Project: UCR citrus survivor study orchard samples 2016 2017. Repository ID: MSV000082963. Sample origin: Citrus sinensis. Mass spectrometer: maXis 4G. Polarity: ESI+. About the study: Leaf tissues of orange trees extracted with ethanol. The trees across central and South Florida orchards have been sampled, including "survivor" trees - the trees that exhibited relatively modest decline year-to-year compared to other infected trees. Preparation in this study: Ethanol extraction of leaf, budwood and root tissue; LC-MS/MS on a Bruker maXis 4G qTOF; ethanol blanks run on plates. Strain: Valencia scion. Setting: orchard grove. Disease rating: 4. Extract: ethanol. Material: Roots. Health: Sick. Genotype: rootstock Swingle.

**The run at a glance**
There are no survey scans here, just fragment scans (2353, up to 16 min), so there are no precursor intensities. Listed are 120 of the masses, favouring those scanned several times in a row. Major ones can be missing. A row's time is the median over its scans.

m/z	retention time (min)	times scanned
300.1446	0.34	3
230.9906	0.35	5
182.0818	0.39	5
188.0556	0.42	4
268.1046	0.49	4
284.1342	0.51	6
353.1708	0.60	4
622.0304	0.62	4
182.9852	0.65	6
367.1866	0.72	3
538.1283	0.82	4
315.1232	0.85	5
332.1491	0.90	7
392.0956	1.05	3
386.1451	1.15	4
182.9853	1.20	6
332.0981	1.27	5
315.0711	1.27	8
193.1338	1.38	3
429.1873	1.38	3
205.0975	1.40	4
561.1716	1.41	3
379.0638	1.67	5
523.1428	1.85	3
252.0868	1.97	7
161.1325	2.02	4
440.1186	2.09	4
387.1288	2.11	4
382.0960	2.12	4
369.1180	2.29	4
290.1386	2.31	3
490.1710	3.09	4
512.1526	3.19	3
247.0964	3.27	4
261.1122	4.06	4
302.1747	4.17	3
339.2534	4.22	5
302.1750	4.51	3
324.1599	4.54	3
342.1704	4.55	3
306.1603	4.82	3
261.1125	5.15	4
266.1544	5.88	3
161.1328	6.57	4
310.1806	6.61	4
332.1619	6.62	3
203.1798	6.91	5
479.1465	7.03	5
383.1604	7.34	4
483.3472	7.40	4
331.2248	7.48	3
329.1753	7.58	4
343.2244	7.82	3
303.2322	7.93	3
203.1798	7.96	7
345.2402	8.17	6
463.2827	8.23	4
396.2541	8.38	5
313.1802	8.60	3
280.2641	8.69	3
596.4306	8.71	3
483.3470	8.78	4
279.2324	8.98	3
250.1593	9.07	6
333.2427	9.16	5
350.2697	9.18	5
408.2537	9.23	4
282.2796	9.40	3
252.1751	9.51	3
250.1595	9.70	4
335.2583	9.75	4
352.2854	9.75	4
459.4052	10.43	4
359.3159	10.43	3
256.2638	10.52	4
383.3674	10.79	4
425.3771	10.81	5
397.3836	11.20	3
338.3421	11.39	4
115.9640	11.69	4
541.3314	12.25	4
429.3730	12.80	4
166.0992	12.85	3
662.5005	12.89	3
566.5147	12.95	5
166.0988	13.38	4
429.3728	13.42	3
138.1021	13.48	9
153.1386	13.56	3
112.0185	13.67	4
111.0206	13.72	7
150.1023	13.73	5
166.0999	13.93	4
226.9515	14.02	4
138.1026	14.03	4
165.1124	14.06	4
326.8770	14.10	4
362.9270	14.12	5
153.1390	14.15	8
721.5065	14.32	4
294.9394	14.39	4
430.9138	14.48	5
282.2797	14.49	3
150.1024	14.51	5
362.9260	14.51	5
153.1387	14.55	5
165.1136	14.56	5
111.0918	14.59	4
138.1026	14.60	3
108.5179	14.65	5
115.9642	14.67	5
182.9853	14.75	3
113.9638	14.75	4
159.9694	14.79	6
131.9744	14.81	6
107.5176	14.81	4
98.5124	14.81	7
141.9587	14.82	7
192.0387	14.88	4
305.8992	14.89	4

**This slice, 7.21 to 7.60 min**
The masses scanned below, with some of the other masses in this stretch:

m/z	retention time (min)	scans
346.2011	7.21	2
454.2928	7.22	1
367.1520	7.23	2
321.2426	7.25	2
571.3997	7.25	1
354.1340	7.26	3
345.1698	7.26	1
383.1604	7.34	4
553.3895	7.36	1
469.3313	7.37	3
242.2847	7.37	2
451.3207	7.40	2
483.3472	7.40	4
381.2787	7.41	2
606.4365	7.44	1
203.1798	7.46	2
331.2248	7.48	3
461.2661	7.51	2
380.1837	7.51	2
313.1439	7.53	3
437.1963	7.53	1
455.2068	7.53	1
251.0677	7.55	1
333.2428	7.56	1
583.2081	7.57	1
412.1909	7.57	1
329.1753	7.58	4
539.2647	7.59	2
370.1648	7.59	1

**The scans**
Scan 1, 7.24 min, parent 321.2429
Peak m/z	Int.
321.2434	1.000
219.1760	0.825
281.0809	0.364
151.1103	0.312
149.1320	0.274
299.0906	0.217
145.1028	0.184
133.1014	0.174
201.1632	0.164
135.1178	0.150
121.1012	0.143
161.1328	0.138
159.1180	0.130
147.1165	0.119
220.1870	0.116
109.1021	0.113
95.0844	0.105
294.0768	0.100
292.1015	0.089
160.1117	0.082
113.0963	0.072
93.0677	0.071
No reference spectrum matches. Formula: undetermined. By mass alone: 161.1328 C12H17+, 133.1014 C10H13+, 121.1012 C9H13+, 113.0963 C7H13O+.

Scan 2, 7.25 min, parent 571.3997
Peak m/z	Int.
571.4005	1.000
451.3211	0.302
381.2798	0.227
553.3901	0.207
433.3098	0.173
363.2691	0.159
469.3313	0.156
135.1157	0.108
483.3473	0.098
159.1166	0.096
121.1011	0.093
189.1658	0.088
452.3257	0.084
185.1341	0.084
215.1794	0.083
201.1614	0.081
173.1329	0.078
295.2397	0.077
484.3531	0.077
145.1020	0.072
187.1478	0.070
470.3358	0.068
Ion formula C35H55O6+; adduct and structure open.
Assigned peaks: 571.4005 C35H55O6+ (precursor) | 553.3901 C35H53O5+ | 483.3473 C31H47O4+ | 469.3313 C30H45O4+ | 451.3211 C30H43O3+ | 381.2798 C26H37O2+ | 363.2691 C26H35O+ | 215.1794 C16H23+ | 187.1478 C14H19+ | 173.1329 C13H17+ | 159.1166 C12H15+ | 145.1020 C11H13+ | 121.1011 C9H13+

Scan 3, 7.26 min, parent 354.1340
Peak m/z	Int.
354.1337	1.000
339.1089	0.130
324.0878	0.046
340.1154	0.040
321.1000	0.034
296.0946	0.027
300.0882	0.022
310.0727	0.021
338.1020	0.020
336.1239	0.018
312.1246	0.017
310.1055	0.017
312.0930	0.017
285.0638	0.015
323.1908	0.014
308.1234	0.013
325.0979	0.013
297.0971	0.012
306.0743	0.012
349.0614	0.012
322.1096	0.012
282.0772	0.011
Ion formula C20H20NO5+; adduct and structure open.

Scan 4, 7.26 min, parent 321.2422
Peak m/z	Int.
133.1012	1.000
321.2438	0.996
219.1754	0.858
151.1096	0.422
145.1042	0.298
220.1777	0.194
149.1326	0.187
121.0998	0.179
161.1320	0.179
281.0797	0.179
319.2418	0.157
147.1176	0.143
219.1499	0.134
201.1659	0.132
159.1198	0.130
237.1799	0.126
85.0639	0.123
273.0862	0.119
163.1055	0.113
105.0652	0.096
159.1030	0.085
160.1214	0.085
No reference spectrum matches. Formula: undetermined. By mass alone: 149.1326 C11H17+, 133.1012 C10H13+.

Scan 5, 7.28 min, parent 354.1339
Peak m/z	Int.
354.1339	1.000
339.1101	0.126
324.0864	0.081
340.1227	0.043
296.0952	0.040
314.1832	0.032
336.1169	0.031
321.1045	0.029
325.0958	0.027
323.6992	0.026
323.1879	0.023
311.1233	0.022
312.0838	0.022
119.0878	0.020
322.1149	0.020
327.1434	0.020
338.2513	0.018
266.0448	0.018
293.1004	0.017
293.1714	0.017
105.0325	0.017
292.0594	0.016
Ion formula C20H20NO5+; adduct and structure open.

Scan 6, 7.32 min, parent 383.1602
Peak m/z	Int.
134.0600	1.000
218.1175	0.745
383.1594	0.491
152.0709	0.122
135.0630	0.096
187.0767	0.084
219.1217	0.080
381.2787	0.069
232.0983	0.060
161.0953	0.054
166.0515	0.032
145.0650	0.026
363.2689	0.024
Likely formula C21H22N2O5 ([M+H]+, ion C21H23N2O5+).
Assigned peaks: 383.1594 C21H23N2O5+ (precursor) | 218.1175 C13H16NO2+ | 152.0709 C8H10NO2+ | 134.0600 C8H8NO+

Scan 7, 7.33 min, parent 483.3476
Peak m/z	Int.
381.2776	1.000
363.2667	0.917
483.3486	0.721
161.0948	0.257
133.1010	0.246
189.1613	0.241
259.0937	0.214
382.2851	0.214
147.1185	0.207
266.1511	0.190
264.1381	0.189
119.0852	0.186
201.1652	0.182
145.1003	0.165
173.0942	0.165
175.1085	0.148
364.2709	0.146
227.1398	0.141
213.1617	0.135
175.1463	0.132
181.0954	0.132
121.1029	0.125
Tentative composition C31H47O4+.

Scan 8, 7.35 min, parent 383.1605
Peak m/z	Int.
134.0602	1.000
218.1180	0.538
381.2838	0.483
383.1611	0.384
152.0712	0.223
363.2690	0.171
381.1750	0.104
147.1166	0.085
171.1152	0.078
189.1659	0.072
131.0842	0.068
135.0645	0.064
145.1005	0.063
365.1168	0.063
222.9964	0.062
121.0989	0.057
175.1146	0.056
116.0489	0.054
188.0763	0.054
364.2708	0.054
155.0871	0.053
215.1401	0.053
Likely formula C21H22N2O5 ([M+H]+, ion C21H23N2O5+).
Possible structures for C21H22N2O5 [M+H]+ (probability): COc1ccc(C2=NN(C(=O)CCC(=O)O)C(c3ccc(OC)cc3)C2)cc1, p=0.29 | other, p=0.71
Assigned peaks: 383.1611 C21H23N2O5+ (precursor) | 218.1180 C13H16NO2+ | 152.0712 C8H10NO2+ | 147.1166 C11H15+ | 145.1005 C11H13+ | 134.0602 C8H8NO+ | 116.0489 C8H6N+

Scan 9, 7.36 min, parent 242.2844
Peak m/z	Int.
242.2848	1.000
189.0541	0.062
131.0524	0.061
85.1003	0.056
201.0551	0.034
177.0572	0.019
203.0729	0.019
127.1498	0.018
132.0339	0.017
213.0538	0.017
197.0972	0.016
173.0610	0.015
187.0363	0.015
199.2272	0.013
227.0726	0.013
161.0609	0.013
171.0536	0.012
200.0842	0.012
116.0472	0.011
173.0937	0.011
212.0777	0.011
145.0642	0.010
Ion formula C16H36N+; adduct and structure open.

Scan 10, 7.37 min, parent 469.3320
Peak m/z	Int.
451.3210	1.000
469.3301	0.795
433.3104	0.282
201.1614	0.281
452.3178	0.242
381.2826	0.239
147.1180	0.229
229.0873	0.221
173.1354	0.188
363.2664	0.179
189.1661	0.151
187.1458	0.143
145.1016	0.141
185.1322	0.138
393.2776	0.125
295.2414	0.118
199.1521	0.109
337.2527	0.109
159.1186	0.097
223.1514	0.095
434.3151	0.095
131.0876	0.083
Ion formula C30H45O4+; adduct and structure open. A better scan would help confirm this.

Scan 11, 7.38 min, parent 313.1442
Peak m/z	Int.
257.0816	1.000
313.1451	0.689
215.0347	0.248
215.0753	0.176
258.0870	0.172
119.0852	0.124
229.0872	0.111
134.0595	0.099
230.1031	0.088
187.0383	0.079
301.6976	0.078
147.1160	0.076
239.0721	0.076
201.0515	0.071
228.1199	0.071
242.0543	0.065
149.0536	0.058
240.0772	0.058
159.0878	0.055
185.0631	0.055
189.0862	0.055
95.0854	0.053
Tentative composition C19H21O4+.
Assigned peaks: 313.1451 C19H21O4+ (precursor) | 257.0816 C15H13O4+ | 215.0347 C12H7O4+ | 187.0383 C11H7O3+ | 119.0852 C9H11+ | 95.0854 C7H11+

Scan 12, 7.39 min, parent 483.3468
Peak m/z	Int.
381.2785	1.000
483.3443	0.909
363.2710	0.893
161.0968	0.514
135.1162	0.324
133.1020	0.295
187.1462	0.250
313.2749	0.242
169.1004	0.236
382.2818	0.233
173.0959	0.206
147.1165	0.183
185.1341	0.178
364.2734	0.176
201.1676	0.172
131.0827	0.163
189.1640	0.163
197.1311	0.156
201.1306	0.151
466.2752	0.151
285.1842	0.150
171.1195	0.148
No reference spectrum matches. Formula: undetermined. By mass alone: 173.0959 C12H13O+, 147.1165 C11H15+.

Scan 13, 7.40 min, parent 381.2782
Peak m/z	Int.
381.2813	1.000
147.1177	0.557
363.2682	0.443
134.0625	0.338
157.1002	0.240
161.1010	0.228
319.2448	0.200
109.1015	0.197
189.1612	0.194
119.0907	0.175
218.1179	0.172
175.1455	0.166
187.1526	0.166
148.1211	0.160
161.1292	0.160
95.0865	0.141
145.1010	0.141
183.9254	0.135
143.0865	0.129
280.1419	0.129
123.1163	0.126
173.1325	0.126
Ion formula C26H37O2+; adduct and structure open. May be an in-source fragment.

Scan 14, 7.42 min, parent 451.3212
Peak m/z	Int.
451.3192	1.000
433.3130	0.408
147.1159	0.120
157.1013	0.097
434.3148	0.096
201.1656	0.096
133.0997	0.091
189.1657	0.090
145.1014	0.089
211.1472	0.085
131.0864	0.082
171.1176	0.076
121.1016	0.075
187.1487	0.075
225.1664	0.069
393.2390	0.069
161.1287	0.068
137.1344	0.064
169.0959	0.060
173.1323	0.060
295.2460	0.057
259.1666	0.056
Likely formula C30H42O3 ([M+H]+, ion C30H43O3+).

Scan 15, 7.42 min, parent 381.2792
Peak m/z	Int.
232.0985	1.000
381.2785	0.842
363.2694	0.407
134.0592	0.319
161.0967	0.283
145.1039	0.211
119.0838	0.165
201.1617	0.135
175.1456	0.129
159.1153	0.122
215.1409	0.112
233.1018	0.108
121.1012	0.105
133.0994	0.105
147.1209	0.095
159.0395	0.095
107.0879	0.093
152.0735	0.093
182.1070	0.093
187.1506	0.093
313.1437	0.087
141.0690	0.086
Ion formula C26H37O2+; adduct and structure open. May be an in-source fragment. Much of the strong signal is not assigned to this ion.

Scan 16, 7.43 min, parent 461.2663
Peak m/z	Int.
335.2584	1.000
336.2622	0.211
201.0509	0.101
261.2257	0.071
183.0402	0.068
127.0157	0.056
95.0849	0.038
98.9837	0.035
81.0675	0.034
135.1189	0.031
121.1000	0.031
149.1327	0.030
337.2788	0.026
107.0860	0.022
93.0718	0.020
Likely formula C23H41O7P ([M+H]+, ion C23H42O7P+). A better scan would help confirm this.
Possible structures for C23H41O7P [M+H]+ (probability): CCC=CCC=CCC=CCCCCCCCC(=O)OCC(O)COP(=O)(O)OCC, p=0.24 | CCCCCC=CCC=CCC=CCCCCC(=O)OCC(O)COP(=O)(O)OCC, p=0.22 | other, p=0.54
Assigned peaks: 335.2584 C21H35O3+ | 127.0157 C2H8O4P+

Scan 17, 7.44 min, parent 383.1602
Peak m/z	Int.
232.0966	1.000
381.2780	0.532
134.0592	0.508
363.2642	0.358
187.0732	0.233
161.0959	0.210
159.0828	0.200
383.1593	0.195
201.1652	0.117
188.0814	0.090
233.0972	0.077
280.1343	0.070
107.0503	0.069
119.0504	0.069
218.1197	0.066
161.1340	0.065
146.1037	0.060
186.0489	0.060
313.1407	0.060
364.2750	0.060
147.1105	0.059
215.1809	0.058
Likely formula C21H22N2O5 ([M+H]+, ion C21H23N2O5+). A better scan would help confirm this.
Possible structures for C21H22N2O5 [M+H]+ (probability): COc1ccc(C2=NN(C(=O)CCC(=O)O)C(c3ccc(OC)cc3)C2)cc1, p=0.24 | other, p=0.76
Assigned peaks: 383.1593 C21H23N2O5+ (precursor) | 280.1343 C18H18NO2+ | 232.0966 C13H14NO3+ | 161.0959 C11H13O+ | 134.0592 C8H8NO+ | 107.0503 C7H7O+

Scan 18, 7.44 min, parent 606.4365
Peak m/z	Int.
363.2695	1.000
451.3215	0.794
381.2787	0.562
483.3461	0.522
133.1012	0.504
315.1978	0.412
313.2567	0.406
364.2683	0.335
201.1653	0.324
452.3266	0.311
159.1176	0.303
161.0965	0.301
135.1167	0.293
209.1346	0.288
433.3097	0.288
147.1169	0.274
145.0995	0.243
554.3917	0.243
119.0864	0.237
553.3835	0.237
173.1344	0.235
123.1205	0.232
Tentative composition C35H60NO7+. A better scan would help confirm this. Much of the strong signal is not assigned to this ion.

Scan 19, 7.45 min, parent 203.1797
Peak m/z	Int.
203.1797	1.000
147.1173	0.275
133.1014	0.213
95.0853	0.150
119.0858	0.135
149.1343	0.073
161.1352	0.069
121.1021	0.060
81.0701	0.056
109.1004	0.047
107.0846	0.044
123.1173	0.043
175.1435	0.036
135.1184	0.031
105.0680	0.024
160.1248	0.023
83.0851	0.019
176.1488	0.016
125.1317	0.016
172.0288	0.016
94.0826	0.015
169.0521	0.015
Ion formula C15H23+; adduct and structure open.
Assigned peaks: 203.1797 C15H23+ (precursor) | 147.1173 C11H15+ | 133.1014 C10H13+ | 125.1317 C9H17+ | 123.1173 C9H15+ | 121.1021 C9H13+ | 119.0858 C9H11+ | 109.1004 C8H13+ | 95.0853 C7H11+ | 83.0851 C6H11+ | 81.0701 C6H9+

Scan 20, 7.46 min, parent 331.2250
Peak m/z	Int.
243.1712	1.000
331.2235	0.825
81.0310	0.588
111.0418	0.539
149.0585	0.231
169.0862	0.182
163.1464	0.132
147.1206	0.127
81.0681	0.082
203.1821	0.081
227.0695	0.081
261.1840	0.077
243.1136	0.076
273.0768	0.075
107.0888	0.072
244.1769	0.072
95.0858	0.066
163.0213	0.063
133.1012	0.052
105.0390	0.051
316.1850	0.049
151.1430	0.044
Tentative composition C19H32NaO3+. Class: Prenol lipids.
Possible structures for C19H32O3 [M+Na]+ (probability): CC1=CC2C(CC1OC(=O)C(C)C)C(C)CCC2C(C)(C)O, p=0.22 | other, p=0.78
Assigned peaks: 331.2235 C19H32NaO3+ (precursor) | 169.0862 C9H13O3+ | 133.1012 C10H13+ | 111.0418 C4H8NaO2+ | 95.0858 C7H11+ | 81.0310 C3H6NaO+

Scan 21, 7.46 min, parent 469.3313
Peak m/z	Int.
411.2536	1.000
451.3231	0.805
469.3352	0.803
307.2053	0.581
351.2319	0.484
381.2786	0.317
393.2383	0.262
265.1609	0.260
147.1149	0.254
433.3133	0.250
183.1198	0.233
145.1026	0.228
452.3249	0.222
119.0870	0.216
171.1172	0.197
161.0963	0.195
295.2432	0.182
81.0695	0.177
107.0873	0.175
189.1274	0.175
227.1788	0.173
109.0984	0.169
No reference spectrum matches. Formula: undetermined. By mass alone: 171.1172 C13H15+, 81.0695 C6H9+.

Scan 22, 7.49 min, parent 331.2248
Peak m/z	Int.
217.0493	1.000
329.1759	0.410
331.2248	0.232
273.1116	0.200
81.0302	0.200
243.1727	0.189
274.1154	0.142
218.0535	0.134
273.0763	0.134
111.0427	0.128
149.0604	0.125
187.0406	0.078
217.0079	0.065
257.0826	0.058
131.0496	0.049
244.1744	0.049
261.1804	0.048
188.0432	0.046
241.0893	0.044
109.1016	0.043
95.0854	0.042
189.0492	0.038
Tentative composition C19H32NaO3+. A better scan would help confirm this. Much of the strong signal is not assigned to this ion.

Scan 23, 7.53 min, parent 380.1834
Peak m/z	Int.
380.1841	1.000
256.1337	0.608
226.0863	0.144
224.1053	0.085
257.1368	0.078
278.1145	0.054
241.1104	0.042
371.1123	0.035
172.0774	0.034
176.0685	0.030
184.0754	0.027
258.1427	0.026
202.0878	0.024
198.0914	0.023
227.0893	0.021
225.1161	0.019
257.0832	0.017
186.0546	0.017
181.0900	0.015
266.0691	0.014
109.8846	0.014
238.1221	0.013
Likely formula C21H27NO4 ([M+Na]+, ion C21H27NNaO4+).
Assigned peaks: 278.1145 C16H17NNaO2+ | 256.1337 C16H18NO2+ | 226.0863 C14H12NO2+ | 224.1053 C13H15NNaO+ | 184.0754 C12H10NO+ | 176.0685 C8H11NNaO2+

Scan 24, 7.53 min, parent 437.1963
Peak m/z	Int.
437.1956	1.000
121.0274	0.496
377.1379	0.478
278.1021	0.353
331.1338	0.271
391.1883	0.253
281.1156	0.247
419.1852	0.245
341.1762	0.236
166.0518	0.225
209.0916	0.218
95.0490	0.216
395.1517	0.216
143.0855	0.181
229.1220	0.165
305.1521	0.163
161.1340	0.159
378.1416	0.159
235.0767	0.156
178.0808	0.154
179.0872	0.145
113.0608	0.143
Tentative composition C26H29O6+. This ion alone may not settle the call.

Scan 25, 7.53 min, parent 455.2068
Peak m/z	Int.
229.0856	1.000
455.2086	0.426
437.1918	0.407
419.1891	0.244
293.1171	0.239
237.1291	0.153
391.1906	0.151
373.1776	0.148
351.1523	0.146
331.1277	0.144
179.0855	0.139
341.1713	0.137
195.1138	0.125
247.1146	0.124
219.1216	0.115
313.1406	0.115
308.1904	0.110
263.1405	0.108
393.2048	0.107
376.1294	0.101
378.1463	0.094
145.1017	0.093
Likely formula C26H30O7 ([M+H]+, ion C26H31O7+).

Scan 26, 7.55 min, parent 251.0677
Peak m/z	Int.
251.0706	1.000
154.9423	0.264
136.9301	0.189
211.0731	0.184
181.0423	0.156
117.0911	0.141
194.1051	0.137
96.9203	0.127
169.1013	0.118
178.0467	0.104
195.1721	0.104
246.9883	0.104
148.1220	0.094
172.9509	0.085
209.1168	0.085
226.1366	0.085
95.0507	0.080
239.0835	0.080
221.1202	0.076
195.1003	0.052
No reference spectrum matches. Formula: undetermined. By mass alone: 117.0911 C6H13O2+.

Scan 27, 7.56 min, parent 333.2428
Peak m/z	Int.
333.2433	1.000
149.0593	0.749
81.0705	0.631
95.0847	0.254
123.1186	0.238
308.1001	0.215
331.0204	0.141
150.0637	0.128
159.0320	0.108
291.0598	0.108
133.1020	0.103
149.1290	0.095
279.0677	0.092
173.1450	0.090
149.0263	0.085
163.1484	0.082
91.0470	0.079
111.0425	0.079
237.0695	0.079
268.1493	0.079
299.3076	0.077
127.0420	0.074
Ion formula C21H33O3+; adduct and structure open.
Assigned peaks: 333.2433 C21H33O3+ (precursor) | 163.1484 C12H19+ | 149.0593 C9H9O2+ | 133.1020 C10H13+ | 95.0847 C7H11+ | 81.0705 C6H9+

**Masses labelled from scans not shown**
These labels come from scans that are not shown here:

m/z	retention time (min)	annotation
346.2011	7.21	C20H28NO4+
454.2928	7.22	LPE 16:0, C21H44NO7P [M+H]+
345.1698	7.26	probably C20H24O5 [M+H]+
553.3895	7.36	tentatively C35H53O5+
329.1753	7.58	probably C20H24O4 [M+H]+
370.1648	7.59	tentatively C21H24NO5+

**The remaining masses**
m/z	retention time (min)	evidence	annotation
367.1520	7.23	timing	probably [M+Na]+ of the molecule that gives 345.1698 (C20H24O5)
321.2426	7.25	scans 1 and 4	no label
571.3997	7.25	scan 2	C35H55O6+
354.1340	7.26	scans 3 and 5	probably C20H20NO5+
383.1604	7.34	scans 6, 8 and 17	probably C21H22N2O5 [M+H]+
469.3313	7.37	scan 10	probably C30H45O4+
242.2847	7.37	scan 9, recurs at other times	probably C16H36N+ (perhaps background, or a peak's tail)
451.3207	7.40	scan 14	probably C30H42O3 [M+H]+
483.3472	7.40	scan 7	tentatively C31H47O4+
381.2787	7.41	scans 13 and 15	probably C26H37O2+
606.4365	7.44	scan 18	tentatively C35H60NO7+ (the spectrum may be mixed)
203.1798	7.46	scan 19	C15H23+
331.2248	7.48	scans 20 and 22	tentatively C19H32NaO3+
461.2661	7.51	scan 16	probably C23H41O7P [M+H]+
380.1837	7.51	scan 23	probably C21H27NO4 [M+Na]+
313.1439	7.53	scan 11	tentatively C19H21O4+
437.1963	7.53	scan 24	tentatively C26H29O6+
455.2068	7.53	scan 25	probably C26H30O7 [M+H]+
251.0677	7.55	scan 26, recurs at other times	no label (perhaps background, or a peak's tail)
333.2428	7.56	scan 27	C21H33O3+
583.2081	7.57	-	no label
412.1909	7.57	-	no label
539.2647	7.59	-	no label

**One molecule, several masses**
- At 7.26 min, 2 masses probably come from one molecule, C20H24O5: 345.1698 [M+H]+ and 367.1520 [M+Na]+.